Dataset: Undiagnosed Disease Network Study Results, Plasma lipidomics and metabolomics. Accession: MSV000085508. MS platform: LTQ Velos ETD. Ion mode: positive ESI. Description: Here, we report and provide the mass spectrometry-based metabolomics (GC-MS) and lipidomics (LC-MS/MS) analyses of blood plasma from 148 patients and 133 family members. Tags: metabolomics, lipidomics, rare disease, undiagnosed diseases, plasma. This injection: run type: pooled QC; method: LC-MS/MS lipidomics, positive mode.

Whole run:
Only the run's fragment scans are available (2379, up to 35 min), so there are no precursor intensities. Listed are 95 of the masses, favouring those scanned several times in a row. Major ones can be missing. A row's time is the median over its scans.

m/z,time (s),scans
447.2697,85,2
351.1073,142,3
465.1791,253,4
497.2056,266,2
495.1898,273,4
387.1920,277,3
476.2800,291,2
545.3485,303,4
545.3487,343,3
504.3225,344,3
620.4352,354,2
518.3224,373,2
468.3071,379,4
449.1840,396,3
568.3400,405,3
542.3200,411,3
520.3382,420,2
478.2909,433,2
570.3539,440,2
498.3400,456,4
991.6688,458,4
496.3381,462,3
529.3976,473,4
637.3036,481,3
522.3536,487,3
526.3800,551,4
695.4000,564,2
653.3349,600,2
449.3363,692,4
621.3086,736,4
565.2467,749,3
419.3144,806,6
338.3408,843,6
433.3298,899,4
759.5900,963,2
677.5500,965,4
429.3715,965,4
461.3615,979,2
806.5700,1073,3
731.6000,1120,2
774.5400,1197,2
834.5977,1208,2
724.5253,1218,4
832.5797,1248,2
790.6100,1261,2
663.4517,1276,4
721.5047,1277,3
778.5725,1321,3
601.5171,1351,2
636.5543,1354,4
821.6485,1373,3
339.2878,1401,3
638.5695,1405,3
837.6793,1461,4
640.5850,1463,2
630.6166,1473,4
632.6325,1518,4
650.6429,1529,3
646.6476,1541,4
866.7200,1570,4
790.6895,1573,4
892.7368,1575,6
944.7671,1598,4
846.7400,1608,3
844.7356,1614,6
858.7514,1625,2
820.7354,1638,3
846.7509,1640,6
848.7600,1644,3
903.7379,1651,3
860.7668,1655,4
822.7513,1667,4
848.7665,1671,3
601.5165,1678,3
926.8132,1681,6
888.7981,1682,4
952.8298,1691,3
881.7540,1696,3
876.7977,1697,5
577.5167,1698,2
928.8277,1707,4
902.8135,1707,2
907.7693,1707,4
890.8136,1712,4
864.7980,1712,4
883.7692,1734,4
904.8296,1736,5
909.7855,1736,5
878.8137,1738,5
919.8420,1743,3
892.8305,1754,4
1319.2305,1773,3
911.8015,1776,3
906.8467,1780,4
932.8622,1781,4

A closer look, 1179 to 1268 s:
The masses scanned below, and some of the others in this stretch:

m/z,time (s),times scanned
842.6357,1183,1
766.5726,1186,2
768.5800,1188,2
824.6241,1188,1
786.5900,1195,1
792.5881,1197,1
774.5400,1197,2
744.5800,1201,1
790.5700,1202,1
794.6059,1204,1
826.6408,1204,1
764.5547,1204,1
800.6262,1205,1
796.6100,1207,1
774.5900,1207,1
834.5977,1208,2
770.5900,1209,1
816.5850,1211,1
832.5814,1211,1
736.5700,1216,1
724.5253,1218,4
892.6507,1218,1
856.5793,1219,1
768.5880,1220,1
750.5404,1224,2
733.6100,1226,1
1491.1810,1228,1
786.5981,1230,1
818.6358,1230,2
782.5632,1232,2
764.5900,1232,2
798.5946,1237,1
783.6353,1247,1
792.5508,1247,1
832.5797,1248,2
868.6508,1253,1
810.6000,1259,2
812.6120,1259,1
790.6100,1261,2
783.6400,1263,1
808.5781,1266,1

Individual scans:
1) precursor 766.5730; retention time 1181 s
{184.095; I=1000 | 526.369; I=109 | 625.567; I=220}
Best ion formula, uncertain: C44H81NO7P+. A better scan would help confirm this.

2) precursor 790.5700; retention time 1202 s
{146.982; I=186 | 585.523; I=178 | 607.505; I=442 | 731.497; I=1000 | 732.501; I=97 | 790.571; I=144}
Ion C44H82NNaO7P+, likely [M+Na]+ of C44H82NO7P; structure open. Estimated probability 0.74.
Peak formulas, by exact mass:
m/z 146.982 C2H5NaO4P+
m/z 585.523 C39H69O3+
m/z 731.497 C41H73NaO7P+ (loss of C3H9N)
m/z 790.571 C44H82NNaO7P+ precursor

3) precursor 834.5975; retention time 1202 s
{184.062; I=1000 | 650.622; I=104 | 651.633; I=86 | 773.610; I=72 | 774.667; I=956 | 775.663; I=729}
Ion formula C48H85NO8P+; adduct and structure open. A better scan would help confirm this. Some main peaks are unassigned, so the spectrum may be mixed.

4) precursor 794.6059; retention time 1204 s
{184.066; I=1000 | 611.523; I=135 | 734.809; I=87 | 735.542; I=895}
Ion formula C46H85NO7P+; adduct and structure open. A better scan would help confirm this.

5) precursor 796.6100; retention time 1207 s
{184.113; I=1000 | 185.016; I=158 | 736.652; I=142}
Best ion formula, uncertain: C46H85NO7P+. The selected precursor is its M+2 isotope peak.

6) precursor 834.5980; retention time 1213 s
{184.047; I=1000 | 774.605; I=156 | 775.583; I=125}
Best ion formula, uncertain: C48H85NO8P+. A better scan would help confirm this. Some main peaks are unassigned, so the spectrum may be mixed.

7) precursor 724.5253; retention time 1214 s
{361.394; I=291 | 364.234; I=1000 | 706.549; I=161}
Best ion formula, uncertain: C41H75NO7P+. A better scan would help confirm this.

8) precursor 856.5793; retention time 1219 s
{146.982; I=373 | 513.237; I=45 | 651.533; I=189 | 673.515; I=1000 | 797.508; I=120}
A weak lead: PC 40:6, C48H84NO8P, [M+Na]+. Estimated probability 0.61.
Peak formulas, by exact mass:
m/z 146.982 C2H5NaO4P+
m/z 513.237 C27H39NaO6P+
m/z 651.533 C43H71O4+
m/z 797.508 C45H75NaO8P+ (loss of C3H9N)

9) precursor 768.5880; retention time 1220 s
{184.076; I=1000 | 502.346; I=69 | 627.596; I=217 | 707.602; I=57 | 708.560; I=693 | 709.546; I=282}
Best ion formula, uncertain: C44H83NO7P+. Estimated probability 0.81. Class: Glycerophospholipids.
Peak formulas, by exact mass:
m/z 184.076 C12H10NO+

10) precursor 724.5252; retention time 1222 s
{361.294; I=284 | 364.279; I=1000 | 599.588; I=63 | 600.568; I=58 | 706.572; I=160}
Best ion formula, uncertain: C41H75NO7P+. A better scan would help confirm this.

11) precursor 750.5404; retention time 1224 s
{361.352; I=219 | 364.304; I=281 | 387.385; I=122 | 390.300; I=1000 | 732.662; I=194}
Ion formula C43H77NO7P+; adduct and structure open. A better scan would help confirm this. Estimated probability 0.92.
Peak formulas, by exact mass:
m/z 387.385 C27H49N+•
m/z 390.300 C24H40NO3+

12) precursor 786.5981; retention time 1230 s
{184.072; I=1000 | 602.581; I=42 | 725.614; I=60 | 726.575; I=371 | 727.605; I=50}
phosphatidylcholine; PC 36:2; C44H84NO8P; [M+H]+.

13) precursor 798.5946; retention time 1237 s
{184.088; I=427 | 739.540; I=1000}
Best ion formula, uncertain: C45H85NO8P+. A better scan would help confirm this. Some main peaks are unassigned, so the spectrum may be mixed.

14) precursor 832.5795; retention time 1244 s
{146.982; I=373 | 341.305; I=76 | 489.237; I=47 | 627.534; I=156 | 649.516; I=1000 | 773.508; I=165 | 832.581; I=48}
A weak lead: PC 38:4, C46H84NO8P, [M+Na]+. Estimated probability 0.50.
Peak formulas, by exact mass:
m/z 146.982 C2H5NaO4P+
m/z 341.305 C21H41O3+
m/z 489.237 C25H39NaO6P+
m/z 627.534 C41H71O4+
m/z 773.508 C43H75NaO8P+ (loss of C3H9N)
m/z 832.581 C46H84NNaO8P+ precursor

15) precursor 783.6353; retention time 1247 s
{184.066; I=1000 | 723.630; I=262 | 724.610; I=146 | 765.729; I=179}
Best ion formula, uncertain: C45H88N2O6P+. A better scan would help confirm this.

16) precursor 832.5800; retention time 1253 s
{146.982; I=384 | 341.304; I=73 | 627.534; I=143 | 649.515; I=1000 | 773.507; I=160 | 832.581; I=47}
A weak lead: PC 38:4, C46H84NO8P, [M+Na]+. Estimated probability 0.50.
Peak formulas, by exact mass:
m/z 146.982 C2H5NaO4P+
m/z 341.304 C21H41O3+
m/z 627.534 C41H71O4+
m/z 773.507 C43H75NaO8P+ (loss of C3H9N)
m/z 832.581 C46H84NNaO8P+ precursor

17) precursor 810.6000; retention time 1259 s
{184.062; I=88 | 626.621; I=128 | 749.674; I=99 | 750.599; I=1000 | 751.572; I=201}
Best ion formula, uncertain: C46H85NO8P+.

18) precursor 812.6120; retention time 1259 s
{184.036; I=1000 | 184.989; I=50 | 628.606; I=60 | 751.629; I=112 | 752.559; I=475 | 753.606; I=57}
A weak lead: PC 38:3, C46H86NO8P, [M+H]+. A better scan would help confirm this. Estimated probability 0.65.
Peak formulas, by exact mass:
m/z 184.036 C4H11NO5P+
m/z 752.559 C43H79NO7P+ (loss of C3H8O)

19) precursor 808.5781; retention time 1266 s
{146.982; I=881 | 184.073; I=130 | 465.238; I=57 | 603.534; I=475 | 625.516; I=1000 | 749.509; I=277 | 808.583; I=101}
Ion C44H84NNaO8P+, likely [M+Na]+ of C44H84NO8P; structure open. Estimated probability 0.70.
Peak formulas, by exact mass:
m/z 146.982 C2H5NaO4P+
m/z 465.238 C23H39NaO6P+
m/z 603.534 C39H71O4+
m/z 749.509 C41H75NaO8P+ (loss of C3H9N)
m/z 808.583 C44H84NNaO8P+ precursor

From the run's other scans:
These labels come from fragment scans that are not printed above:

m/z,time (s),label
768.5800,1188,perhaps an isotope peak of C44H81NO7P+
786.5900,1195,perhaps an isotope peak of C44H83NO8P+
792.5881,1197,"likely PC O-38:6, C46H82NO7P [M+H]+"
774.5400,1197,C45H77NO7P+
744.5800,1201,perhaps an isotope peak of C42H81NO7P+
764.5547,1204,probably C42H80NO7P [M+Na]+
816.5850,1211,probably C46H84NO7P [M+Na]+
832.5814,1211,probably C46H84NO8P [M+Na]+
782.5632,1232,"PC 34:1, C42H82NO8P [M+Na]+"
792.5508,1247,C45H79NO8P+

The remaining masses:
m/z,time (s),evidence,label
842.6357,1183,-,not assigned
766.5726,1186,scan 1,tentatively C44H81NO7P+
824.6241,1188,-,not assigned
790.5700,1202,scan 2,probably C44H82NO7P [M+Na]+
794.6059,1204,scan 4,probably C46H85NO7P+
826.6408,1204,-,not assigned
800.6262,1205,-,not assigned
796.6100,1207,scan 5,perhaps an isotope peak of C46H85NO7P+
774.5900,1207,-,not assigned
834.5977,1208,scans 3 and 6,probably C48H85NO8P+ (the spectrum may be mixed)
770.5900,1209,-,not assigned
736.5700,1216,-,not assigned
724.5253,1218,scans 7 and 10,tentatively C41H75NO7P+
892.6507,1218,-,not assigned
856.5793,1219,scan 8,"tentatively PC 40:6, C48H84NO8P [M+Na]+"
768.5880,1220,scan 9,tentatively C44H83NO7P+
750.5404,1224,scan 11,probably C43H77NO7P+
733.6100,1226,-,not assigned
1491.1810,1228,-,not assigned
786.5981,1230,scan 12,"PC 36:2, C44H84NO8P [M+H]+"
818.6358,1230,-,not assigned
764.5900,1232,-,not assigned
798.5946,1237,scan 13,tentatively C45H85NO8P+ (the spectrum may be mixed)
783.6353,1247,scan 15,tentatively C45H88N2O6P+
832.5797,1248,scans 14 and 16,"tentatively PC 38:4, C46H84NO8P [M+Na]+"
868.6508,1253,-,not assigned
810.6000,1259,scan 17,tentatively C46H85NO8P+
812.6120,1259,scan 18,"tentatively PC 38:3, C46H86NO8P [M+H]+"
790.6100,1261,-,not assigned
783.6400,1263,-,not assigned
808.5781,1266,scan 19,probably C44H84NO8P [M+Na]+